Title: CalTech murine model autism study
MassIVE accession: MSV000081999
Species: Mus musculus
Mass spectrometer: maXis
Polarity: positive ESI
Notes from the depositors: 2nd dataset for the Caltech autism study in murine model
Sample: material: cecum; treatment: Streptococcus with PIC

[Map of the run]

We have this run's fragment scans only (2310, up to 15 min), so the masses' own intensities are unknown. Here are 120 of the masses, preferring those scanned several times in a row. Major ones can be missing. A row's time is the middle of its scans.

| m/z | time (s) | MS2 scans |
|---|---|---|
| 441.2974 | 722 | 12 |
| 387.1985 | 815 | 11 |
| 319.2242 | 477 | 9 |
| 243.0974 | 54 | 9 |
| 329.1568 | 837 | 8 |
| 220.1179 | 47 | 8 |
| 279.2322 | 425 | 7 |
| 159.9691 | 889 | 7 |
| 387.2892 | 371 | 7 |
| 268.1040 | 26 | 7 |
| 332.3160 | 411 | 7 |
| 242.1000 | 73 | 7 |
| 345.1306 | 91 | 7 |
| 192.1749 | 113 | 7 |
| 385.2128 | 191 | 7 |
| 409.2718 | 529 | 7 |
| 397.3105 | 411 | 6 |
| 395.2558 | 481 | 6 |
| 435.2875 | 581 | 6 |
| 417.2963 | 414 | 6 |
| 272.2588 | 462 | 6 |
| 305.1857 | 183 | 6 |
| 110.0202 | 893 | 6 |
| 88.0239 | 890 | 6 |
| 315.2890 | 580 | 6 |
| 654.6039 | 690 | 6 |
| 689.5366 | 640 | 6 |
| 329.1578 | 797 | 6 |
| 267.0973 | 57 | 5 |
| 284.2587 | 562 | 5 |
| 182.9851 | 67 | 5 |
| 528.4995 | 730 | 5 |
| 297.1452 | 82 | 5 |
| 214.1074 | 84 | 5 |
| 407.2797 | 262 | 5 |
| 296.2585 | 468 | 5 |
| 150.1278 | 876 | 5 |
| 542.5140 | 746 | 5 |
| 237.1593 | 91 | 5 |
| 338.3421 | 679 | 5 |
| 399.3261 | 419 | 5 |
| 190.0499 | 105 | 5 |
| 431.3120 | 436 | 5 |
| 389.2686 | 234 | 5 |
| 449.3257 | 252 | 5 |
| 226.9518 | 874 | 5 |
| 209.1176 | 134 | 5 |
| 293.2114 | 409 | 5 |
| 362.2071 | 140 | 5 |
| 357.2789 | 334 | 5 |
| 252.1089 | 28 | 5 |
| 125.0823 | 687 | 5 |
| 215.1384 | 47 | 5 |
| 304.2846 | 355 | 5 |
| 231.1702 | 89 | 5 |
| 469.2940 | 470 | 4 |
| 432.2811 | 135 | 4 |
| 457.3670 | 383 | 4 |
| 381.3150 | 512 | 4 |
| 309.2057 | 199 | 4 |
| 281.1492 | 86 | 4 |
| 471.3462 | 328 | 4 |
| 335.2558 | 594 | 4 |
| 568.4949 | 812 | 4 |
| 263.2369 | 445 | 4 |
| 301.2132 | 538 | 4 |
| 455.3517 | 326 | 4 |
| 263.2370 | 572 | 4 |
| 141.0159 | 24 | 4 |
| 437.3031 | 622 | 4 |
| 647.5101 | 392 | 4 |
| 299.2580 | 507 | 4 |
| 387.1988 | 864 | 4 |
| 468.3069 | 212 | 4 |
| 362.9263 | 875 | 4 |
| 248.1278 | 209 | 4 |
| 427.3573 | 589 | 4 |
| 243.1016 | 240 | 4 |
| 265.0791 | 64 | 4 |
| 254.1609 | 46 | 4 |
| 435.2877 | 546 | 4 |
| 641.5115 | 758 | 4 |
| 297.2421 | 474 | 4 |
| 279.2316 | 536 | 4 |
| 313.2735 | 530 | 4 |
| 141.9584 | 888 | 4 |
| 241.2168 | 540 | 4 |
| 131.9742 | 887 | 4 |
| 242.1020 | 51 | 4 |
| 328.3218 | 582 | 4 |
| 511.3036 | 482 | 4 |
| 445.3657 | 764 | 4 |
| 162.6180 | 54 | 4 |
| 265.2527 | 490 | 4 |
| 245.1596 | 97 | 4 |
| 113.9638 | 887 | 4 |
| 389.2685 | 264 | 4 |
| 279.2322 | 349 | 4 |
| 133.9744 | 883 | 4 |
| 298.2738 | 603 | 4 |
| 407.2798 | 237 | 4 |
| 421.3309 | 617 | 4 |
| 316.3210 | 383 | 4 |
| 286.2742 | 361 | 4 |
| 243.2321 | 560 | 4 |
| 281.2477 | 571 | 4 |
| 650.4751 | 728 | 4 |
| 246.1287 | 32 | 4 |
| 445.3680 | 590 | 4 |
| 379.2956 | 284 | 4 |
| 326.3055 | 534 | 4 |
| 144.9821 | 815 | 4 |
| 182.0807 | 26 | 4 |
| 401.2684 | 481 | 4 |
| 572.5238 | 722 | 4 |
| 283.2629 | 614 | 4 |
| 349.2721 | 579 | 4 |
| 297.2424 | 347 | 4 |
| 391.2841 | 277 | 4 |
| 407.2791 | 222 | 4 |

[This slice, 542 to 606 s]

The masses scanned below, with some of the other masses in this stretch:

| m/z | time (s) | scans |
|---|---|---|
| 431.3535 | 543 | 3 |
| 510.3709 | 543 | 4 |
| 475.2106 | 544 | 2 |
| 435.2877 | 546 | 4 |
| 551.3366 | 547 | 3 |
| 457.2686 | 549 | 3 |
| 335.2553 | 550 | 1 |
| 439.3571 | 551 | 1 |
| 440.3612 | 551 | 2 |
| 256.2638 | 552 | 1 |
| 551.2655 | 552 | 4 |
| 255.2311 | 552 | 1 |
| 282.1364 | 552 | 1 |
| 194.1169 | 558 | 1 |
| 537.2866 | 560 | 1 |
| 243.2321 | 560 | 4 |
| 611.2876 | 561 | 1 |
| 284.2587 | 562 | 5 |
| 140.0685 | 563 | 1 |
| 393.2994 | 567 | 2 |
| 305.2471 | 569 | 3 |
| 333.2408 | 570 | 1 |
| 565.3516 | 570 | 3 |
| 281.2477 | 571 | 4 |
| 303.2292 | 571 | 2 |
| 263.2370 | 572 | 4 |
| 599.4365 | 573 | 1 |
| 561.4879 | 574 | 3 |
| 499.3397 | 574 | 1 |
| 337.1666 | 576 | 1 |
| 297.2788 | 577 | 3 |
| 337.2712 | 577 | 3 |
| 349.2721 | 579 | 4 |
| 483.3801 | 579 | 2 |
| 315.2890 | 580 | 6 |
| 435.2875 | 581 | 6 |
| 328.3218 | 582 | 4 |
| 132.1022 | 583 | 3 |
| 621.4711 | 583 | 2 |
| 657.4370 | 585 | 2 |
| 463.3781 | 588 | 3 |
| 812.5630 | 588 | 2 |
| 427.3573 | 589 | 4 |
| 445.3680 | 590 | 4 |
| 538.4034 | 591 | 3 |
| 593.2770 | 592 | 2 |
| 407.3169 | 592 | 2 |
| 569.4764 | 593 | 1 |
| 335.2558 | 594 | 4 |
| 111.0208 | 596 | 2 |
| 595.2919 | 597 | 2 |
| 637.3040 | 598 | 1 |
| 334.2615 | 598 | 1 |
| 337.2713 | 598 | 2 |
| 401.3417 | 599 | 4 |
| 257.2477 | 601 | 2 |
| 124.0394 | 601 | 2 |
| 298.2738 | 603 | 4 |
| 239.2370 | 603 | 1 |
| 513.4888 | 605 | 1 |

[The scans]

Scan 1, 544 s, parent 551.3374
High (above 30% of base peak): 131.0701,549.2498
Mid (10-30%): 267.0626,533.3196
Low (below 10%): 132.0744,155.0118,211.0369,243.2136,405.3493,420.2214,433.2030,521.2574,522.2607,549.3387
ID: Ion formula probably C27H52O9P+. Confidence 0.51.
Annotated peaks: m/z 131.0701 C6H11O3+; m/z 211.0369 C6H12O6P+; m/z 267.0626 C9H16O7P+; m/z 405.3493 C23H50O3P+

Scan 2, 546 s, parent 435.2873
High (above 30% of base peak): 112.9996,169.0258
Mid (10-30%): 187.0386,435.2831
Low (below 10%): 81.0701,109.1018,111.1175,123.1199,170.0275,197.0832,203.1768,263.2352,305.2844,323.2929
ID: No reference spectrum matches. Formula: undetermined. Low-mass fragments fit 111.1175 C8H15+, 109.1018 C8H13+, 81.0701 C6H9+.

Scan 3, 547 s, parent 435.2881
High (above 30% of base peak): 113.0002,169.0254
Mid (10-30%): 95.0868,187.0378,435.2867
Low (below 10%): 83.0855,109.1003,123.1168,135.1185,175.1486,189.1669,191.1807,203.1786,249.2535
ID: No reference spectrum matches. Formula: undetermined. Low-mass fragments fit 123.1168 C9H15+, 95.0868 C7H11+, 83.0855 C6H11+.

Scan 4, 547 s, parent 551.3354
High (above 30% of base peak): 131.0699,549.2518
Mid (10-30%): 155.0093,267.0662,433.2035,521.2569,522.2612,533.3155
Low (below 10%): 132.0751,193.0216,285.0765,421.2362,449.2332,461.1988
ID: Ion formula probably C27H52O9P+.

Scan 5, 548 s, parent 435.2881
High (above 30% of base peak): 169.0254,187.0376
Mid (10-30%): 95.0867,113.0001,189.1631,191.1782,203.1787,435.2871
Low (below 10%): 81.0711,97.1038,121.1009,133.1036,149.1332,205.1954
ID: Ion formula probably C22H44O6P+. Confidence 0.56.
Possible structures for C22H43O6P [M+H]+ (probability): CCCCCC=CCC=CCCCCCCCCOCC(O)COP(=O)(O)OC (in silico): 0.17; none of these: 0.83
Annotated peaks: m/z 81.0711 C6H9+; m/z 95.0867 C7H11+; m/z 113.0001 CH6O4P+; m/z 121.1009 C9H13+; m/z 149.1332 C11H17+; m/z 169.0254 C4H10O5P+; m/z 189.1631 C14H21+; m/z 191.1782 C14H23+; m/z 203.1787 C15H23+; m/z 205.1954 C15H25+; m/z 435.2871 C22H44O6P+ precursor

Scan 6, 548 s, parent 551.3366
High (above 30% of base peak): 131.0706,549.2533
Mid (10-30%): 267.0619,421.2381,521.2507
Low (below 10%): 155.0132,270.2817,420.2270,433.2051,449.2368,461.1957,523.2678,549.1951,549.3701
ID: Ion formula probably C27H52O9P+. Confidence 0.51.
Annotated peaks: m/z 131.0706 C6H11O3+; m/z 267.0619 C9H16O7P+; m/z 421.2381 C20H38O7P+

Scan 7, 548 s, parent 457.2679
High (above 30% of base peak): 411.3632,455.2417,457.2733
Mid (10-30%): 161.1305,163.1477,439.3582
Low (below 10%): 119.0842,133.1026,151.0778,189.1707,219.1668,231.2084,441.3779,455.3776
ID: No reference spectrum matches. Formula: undetermined. Low-mass fragments fit 133.1026 C10H13+.

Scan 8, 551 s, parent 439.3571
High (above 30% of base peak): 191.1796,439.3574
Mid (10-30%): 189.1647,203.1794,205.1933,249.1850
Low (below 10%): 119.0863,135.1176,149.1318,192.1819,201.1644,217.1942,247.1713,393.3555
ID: Composition C30H47O2+; not identified further. Confidence 1.00. Likely class: Prenol lipids.
Annotated peaks: m/z 119.0863 C9H11+; m/z 135.1176 C10H15+; m/z 149.1318 C11H17+; m/z 189.1647 C14H21+; m/z 191.1796 C14H23+; m/z 201.1644 C15H21+; m/z 203.1794 C15H23+; m/z 217.1942 C16H25+; m/z 247.1713 C16H23O2+; m/z 249.1850 C16H25O2+; m/z 439.3574 C30H47O2+ precursor

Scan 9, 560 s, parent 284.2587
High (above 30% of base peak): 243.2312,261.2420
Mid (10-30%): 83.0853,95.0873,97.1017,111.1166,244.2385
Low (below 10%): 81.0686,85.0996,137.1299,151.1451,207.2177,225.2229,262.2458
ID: Composition C17H34NO2+; not identified further. Confidence 0.95.
Annotated peaks: m/z 81.0686 C6H9+; m/z 83.0853 C6H11+; m/z 97.1017 C7H13+; m/z 111.1166 C8H15+; m/z 225.2229 C15H29O+ (C2H5NO lost); m/z 243.2312 C15H31O2+ (C2H3N lost)

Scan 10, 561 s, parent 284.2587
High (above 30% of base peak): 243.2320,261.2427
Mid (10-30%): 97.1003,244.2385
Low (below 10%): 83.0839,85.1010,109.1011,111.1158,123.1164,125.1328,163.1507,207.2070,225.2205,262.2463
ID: Composition C17H34NO2+; not identified further. Confidence 0.95.
Annotated peaks: m/z 85.1010 C6H13+; m/z 97.1003 C7H13+; m/z 109.1011 C8H13+; m/z 111.1158 C8H15+; m/z 123.1164 C9H15+; m/z 125.1328 C9H17+; m/z 225.2205 C15H29O+ (C2H5NO lost); m/z 243.2320 C15H31O2+ (C2H3N lost)

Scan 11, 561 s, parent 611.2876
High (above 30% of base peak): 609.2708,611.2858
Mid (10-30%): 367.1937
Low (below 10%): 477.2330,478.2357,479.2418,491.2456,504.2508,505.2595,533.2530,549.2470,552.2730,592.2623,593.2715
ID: C35H39N4O6+; most likely C35H38N4O6 as [M+H]+. No structure assigned. Confidence 0.71. Likely class: Tetrapyrroles and derivatives.
Possible structures for C35H38N4O6 [M+H]+ (probability): C=Cc1c2[nH]c(c1C)C=c1[nH]c(c(CCC(=O)O)c1C)=Cc1[nH]c(c(C)c1CCC(=O)O)C=c1[nH]c(c(C)c1CCC(=O)O)=C2: 0.06; C=Cc1c2[nH]c(c1C)C=C1C(C)C(CCC(=O)O)C(=C3c4[nH]c(c(C)c4C(=O)C3C(=O)OC)C=c3[nH]c(c(C)c3CC)=C2)N1O: 0.04; C=Cc1c2[nH]c(c1C)C=C1NC(=C3c4[nH]c(c(C)c4C(=O)C3C(=O)OC)C=c3[nH]c(c(C)c3CC)=C2)C(CC(O)C(=O)O)C1C: 0.03; none of these: 0.87
Annotated peaks: m/z 533.2530 C33H33N4O3+ (C2H6O3 lost); m/z 549.2470 C33H33N4O4+ (C2H6O2 lost); m/z 593.2715 C35H37N4O5+ (H2O lost); m/z 611.2858 C35H39N4O6+ precursor

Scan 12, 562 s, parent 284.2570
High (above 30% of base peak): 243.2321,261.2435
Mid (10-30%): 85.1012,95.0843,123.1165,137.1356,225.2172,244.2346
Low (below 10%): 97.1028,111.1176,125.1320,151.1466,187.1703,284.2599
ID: Composition C17H34NO2+; not identified further. Confidence 0.95.
Annotated peaks: m/z 85.1012 C6H13+; m/z 95.0843 C7H11+; m/z 111.1176 C8H15+; m/z 123.1165 C9H15+; m/z 125.1320 C9H17+; m/z 187.1703 C11H23O2+ (C6H11N lost); m/z 243.2321 C15H31O2+ (C2H3N lost); m/z 284.2599 C17H34NO2+ precursor

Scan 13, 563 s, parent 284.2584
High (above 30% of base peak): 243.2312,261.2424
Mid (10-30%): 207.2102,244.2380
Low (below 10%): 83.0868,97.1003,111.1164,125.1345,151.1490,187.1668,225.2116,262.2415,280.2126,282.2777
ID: Composition C17H34NO2+; not identified further. Confidence 0.95.
Annotated peaks: m/z 83.0868 C6H11+; m/z 97.1003 C7H13+; m/z 111.1164 C8H15+; m/z 151.1490 C11H19+; m/z 207.2102 C15H27+ (C2H7NO2 lost); m/z 243.2312 C15H31O2+ (C2H3N lost)

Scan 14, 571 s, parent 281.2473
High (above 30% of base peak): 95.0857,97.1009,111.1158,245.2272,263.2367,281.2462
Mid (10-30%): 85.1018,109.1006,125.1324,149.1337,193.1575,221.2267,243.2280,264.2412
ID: Composition C18H33O2+; not identified further. Confidence 1.00. Likely class: Fatty Acyls.
Annotated peaks: m/z 85.1018 C6H13+; m/z 95.0857 C7H11+; m/z 97.1009 C7H13+; m/z 109.1006 C8H13+; m/z 111.1158 C8H15+; m/z 125.1324 C9H17+; m/z 149.1337 C11H17+; m/z 193.1575 C13H21O+ (C5H12O lost); m/z 221.2267 C16H29+ (C2H4O2 lost); m/z 245.2272 C18H29+ (2 H2O lost); m/z 263.2367 C18H31O+ (H2O lost); m/z 281.2462 C18H33O2+ precursor

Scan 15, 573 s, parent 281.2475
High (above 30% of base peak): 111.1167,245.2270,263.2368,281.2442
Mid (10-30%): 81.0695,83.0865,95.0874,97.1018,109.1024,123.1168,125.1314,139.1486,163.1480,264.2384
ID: Composition C18H33O2+; not identified further. Confidence 1.00. Likely class: Fatty Acyls.
Annotated peaks: m/z 81.0695 C6H9+; m/z 83.0865 C6H11+; m/z 97.1018 C7H13+; m/z 109.1024 C8H13+; m/z 111.1167 C8H15+; m/z 123.1168 C9H15+; m/z 125.1314 C9H17+; m/z 139.1486 C10H19+; m/z 163.1480 C12H19+; m/z 245.2270 C18H29+ (2 H2O lost); m/z 263.2368 C18H31O+ (H2O lost)

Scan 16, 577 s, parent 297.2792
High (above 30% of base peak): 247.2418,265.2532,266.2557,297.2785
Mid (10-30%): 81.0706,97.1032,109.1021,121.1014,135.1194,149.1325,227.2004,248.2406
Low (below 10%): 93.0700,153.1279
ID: Composition C19H37O2+; not identified further. Confidence 1.00. Likely class: Fatty Acyls.
Annotated peaks: m/z 81.0706 C6H9+; m/z 93.0700 C7H9+; m/z 109.1021 C8H13+; m/z 121.1014 C9H13+; m/z 149.1325 C11H17+; m/z 153.1279 C10H17O+; m/z 227.2004 C14H27O2+ (C5H10 lost); m/z 247.2418 C18H31+; m/z 265.2532 C18H33O+ (CH4O lost); m/z 297.2785 C19H37O2+ precursor

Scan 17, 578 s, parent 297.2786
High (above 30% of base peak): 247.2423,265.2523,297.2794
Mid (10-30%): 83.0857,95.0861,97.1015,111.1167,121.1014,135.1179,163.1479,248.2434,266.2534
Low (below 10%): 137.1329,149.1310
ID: Composition C19H37O2+; not identified further. Confidence 1.00. Likely class: Fatty Acyls.
Annotated peaks: m/z 83.0857 C6H11+; m/z 95.0861 C7H11+; m/z 97.1015 C7H13+; m/z 111.1167 C8H15+; m/z 121.1014 C9H13+; m/z 135.1179 C10H15+; m/z 137.1329 C10H17+; m/z 163.1479 C12H19+; m/z 247.2423 C18H31+; m/z 265.2523 C18H33O+ (CH4O lost); m/z 297.2794 C19H37O2+ precursor

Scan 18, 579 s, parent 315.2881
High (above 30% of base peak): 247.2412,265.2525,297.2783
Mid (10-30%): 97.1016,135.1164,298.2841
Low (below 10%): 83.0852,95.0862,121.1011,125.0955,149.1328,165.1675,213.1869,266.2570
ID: C19H39O3+; most likely C19H38O3 as [M+H]+. No structure assigned. Confidence 0.97. Likely class: Fatty Acyls.
Annotated peaks: m/z 83.0852 C6H11+; m/z 95.0862 C7H11+; m/z 97.1016 C7H13+; m/z 121.1011 C9H13+; m/z 125.0955 C8H13O+; m/z 135.1164 C10H15+; m/z 149.1328 C11H17+; m/z 247.2412 C18H31+; m/z 265.2525 C18H33O+; m/z 297.2783 C19H37O2+ (H2O lost)

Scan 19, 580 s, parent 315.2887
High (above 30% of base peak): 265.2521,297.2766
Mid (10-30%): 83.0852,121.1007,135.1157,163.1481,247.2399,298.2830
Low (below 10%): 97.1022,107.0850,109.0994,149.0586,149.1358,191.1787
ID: C19H39O3+; most likely C19H38O3 as [M+H]+. No structure assigned. Confidence 0.96. Likely class: Fatty Acyls.
Annotated peaks: m/z 83.0852 C6H11+; m/z 97.1022 C7H13+; m/z 107.0850 C8H11+; m/z 121.1007 C9H13+; m/z 135.1157 C10H15+; m/z 163.1481 C12H19+; m/z 265.2521 C18H33O+; m/z 297.2766 C19H37O2+ (H2O lost)

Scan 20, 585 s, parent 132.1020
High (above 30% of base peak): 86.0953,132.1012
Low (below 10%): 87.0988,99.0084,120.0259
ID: C6H14NO2+; most likely C6H13NO2 as [M+H]+. No structure assigned. Confidence 0.98. Likely class: Carboxylic acids and derivatives.
Possible structures for C6H13NO2 [M+H]+ (probability): Leucine, CC(C)CC(N)C(=O)O: 0.34; Isoleucine, CCC(C)C(N)C(=O)O: 0.04; none of these: 0.62
Annotated peaks: m/z 86.0953 C5H12N+ (CH2O2 lost); m/z 132.1012 C6H14NO2+ precursor

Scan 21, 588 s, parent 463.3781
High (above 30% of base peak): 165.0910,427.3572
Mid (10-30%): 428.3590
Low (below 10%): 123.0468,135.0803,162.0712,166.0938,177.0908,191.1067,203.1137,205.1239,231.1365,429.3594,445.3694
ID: Composition C29H51O4+; not identified further. Confidence 1.00. Likely class: Prenol lipids.
Annotated peaks: m/z 165.0910 C10H13O2+; m/z 177.0908 C11H13O2+; m/z 205.1239 C13H17O2+; m/z 231.1365 C15H19O2+; m/z 427.3572 C29H47O2+ (2 H2O lost); m/z 445.3694 C29H49O3+ (H2O lost)

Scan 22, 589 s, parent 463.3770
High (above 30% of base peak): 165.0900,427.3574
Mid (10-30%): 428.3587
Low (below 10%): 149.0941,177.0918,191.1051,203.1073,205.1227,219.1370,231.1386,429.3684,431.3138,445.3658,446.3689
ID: Composition C29H51O4+; not identified further. Confidence 1.00. Likely class: Prenol lipids.
Annotated peaks: m/z 165.0900 C10H13O2+; m/z 177.0918 C11H13O2+; m/z 203.1073 C13H15O2+; m/z 205.1227 C13H17O2+; m/z 427.3574 C29H47O2+ (2 H2O lost); m/z 445.3658 C29H49O3+ (H2O lost)

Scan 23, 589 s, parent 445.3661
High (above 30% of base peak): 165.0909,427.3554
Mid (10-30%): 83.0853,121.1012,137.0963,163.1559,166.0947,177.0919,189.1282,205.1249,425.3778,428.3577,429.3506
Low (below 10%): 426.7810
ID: Composition C29H49O3+; not identified further. Confidence 0.95.
Annotated peaks: m/z 83.0853 C6H11+; m/z 121.1012 C9H13+; m/z 137.0963 C9H13O+; m/z 165.0909 C10H13O2+; m/z 177.0919 C11H13O2+; m/z 189.1282 C13H17O+; m/z 427.3554 C29H47O2+ (H2O lost)

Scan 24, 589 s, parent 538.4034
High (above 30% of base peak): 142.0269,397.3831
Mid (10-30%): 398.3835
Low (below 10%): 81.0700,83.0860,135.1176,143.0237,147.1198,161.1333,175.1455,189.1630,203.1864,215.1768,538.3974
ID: C31H57NO4P+; most likely C31H56NO4P as [M+H]+. No structure assigned. Confidence 0.73. Likely class: Steroids and steroid derivatives.
Annotated peaks: m/z 81.0700 C6H9+; m/z 83.0860 C6H11+; m/z 135.1176 C10H15+; m/z 142.0269 C2H9NO4P+; m/z 161.1333 C12H17+; m/z 397.3831 C29H49+; m/z 538.3974 C31H57NO4P+ precursor

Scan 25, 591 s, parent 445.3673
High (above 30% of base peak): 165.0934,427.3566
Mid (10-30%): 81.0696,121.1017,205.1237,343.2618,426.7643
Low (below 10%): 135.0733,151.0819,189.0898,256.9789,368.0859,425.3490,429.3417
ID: Composition C29H49O3+; not identified further. Confidence 0.95.
Annotated peaks: m/z 81.0696 C6H9+; m/z 121.1017 C9H13+; m/z 189.0898 C12H13O2+; m/z 205.1237 C13H17O2+; m/z 343.2618 C23H35O2+; m/z 427.3566 C29H47O2+ (H2O lost)

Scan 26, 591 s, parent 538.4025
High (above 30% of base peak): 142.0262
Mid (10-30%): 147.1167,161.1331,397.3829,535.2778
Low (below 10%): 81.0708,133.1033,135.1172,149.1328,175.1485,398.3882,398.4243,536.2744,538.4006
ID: C31H57NO4P+; most likely C31H56NO4P as [M+H]+. No structure assigned. Confidence 0.73. Likely class: Steroids and steroid derivatives.
Annotated peaks: m/z 142.0262 C2H9NO4P+; m/z 147.1167 C11H15+; m/z 161.1331 C12H17+; m/z 175.1485 C13H19+; m/z 397.3829 C29H49+; m/z 538.4006 C31H57NO4P+ precursor

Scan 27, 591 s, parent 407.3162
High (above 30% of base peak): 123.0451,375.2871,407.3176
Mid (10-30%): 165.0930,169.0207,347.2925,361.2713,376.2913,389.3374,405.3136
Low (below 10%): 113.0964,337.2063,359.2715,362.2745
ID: Ion formula probably C25H43O4+. Confidence 0.87.
Annotated peaks: m/z 113.0964 C7H13O+; m/z 123.0451 C7H7O2+; m/z 347.2925 C23H39O2+ (C2H4O2 lost); m/z 361.2713 C23H37O3+ (C2H6O lost); m/z 375.2871 C24H39O3+ (CH4O lost)

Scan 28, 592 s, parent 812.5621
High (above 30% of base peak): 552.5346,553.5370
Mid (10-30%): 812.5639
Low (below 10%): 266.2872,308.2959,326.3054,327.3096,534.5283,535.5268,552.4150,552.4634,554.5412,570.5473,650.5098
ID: C41H83NO12P+; most likely C41H82NO12P as [M+H]+. No structure assigned. Confidence 0.82.
Annotated peaks: m/z 308.2959 C20H38NO+; m/z 326.3054 C20H40NO2+; m/z 552.5346 C35H70NO3+; m/z 650.5098 C35H73NO7P+; m/z 812.5639 C41H83NO12P+ precursor

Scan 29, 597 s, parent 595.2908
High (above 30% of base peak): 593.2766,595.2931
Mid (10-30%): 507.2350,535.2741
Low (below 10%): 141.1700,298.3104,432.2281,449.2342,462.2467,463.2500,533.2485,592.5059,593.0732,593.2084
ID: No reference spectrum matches. Formula: undetermined. Mass differences fit C5H8O4 to 463.2500, C6H10O4 to 449.2342.

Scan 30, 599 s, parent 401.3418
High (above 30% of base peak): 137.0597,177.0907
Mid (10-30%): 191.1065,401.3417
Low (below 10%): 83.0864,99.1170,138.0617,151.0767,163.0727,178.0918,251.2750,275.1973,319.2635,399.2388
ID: Composition C27H45O2+; not identified further. Confidence 0.99. Likely class: Prenol lipids.
Annotated peaks: m/z 83.0864 C6H11+; m/z 99.1170 C7H15+; m/z 137.0597 C8H9O2+; m/z 151.0767 C9H11O2+; m/z 177.0907 C11H13O2+; m/z 191.1065 C12H15O2+; m/z 251.2750 C18H35+; m/z 319.2635 C21H35O2+ (C6H10 lost); m/z 401.3417 C27H45O2+ precursor

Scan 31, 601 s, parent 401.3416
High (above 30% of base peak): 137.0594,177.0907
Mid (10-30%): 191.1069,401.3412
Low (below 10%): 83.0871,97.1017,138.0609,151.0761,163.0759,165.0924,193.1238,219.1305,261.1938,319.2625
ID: Composition C27H45O2+; not identified further. Confidence 0.99. Likely class: Prenol lipids.
Annotated peaks: m/z 97.1017 C7H13+; m/z 137.0594 C8H9O2+; m/z 151.0761 C9H11O2+; m/z 163.0759 C10H11O2+; m/z 177.0907 C11H13O2+; m/z 191.1069 C12H15O2+; m/z 193.1238 C12H17O2+; m/z 319.2625 C21H35O2+ (C6H10 lost); m/z 401.3412 C27H45O2+ precursor

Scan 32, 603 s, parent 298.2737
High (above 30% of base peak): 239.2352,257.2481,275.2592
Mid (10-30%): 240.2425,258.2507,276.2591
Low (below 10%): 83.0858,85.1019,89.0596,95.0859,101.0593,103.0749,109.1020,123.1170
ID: Composition C18H36NO2+; not identified further. Confidence 0.95.
Annotated peaks: m/z 83.0858 C6H11+; m/z 85.1019 C6H13+; m/z 95.0859 C7H11+; m/z 103.0749 C5H11O2+; m/z 109.1020 C8H13+; m/z 123.1170 C9H15+; m/z 239.2352 C16H31O+ (C2H5NO lost); m/z 257.2481 C16H33O2+ (C2H3N lost)

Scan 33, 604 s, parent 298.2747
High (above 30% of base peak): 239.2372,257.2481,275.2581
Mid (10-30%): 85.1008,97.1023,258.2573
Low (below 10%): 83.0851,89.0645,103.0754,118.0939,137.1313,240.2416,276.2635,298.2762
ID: Composition C18H36NO2+; not identified further. Confidence 0.95.
Annotated peaks: m/z 83.0851 C6H11+; m/z 85.1008 C6H13+; m/z 97.1023 C7H13+; m/z 103.0754 C5H11O2+; m/z 137.1313 C10H17+; m/z 239.2372 C16H31O+ (C2H5NO lost); m/z 257.2481 C16H33O2+ (C2H3N lost); m/z 298.2762 C18H36NO2+ precursor

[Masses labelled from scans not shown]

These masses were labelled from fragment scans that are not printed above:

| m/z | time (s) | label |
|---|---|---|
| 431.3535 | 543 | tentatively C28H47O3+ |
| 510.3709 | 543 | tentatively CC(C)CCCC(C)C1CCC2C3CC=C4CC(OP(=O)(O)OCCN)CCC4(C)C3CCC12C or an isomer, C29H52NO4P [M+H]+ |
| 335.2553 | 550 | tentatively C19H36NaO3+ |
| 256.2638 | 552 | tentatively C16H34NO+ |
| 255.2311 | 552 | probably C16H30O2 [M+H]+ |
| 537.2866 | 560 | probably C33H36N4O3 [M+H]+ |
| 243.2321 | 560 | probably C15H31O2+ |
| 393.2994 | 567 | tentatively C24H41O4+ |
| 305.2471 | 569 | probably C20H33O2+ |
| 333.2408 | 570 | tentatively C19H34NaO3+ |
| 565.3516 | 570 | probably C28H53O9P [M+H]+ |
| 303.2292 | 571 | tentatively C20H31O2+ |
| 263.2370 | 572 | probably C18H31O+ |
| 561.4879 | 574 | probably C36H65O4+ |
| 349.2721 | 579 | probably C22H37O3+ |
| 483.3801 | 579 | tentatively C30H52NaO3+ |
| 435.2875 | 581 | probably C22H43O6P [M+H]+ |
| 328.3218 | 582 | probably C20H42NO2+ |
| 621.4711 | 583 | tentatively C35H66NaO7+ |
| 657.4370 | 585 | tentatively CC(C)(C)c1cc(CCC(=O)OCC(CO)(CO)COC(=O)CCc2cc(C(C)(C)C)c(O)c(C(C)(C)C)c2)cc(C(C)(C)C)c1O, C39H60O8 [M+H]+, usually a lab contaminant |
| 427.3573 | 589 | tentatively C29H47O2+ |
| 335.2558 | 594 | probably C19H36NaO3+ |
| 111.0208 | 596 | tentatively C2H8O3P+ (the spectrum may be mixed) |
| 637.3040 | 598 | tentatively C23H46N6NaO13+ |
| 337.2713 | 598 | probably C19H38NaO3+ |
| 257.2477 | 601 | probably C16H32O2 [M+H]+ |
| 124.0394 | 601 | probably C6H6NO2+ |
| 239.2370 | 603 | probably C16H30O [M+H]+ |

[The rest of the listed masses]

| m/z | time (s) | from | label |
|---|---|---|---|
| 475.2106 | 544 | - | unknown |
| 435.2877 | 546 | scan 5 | tentatively C22H44O6P+ |
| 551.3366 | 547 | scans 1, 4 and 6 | tentatively C27H52O9P+ |
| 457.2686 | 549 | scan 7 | unknown |
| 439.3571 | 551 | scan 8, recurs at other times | C30H47O2+ (perhaps background, or a peak's tail) |
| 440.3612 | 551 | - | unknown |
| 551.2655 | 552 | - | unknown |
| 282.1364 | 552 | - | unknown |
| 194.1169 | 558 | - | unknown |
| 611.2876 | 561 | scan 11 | probably C35H38N4O6 [M+H]+ |
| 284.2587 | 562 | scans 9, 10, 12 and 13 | C17H34NO2+ |
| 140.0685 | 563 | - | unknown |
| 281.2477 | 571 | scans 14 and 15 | C18H33O2+ |
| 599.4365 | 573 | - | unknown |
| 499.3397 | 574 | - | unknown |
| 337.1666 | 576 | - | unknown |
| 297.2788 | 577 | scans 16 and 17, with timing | probably [M+H-H2O]+ of the molecule that gives 315.2890 (C19H38O3) |
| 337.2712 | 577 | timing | probably [M+Na]+ of the molecule that gives 315.2890 (C19H38O3) |
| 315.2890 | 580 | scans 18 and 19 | probably C19H38O3 [M+H]+ |
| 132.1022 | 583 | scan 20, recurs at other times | probably C6H13NO2 [M+H]+ (perhaps background, or a peak's tail) |
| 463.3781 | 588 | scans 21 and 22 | C29H51O4+ |
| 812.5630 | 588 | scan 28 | probably C41H82NO12P [M+H]+ |
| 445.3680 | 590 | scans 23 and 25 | C29H49O3+ |
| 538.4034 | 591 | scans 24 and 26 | probably C31H56NO4P [M+H]+ |
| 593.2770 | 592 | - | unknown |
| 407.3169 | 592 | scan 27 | tentatively C25H43O4+ |
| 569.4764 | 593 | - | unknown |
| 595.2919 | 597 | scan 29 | unknown |
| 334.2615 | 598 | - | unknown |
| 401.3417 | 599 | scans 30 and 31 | C27H45O2+ |
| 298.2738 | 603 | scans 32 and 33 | C18H36NO2+ |
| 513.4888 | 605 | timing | probably [2M+H]+ of the molecule that gives 257.2477 (C16H32O2) |

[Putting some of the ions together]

- At 580 s, 3 masses probably come from one molecule, C19H38O3: 315.2890 [M+H]+, 337.2712 [M+Na]+ and 297.2788 [M+H-H2O]+.
- At 601 s, 2 masses probably come from one molecule, C16H32O2: 257.2477 [M+H]+ and 513.4888 [2M+H]+.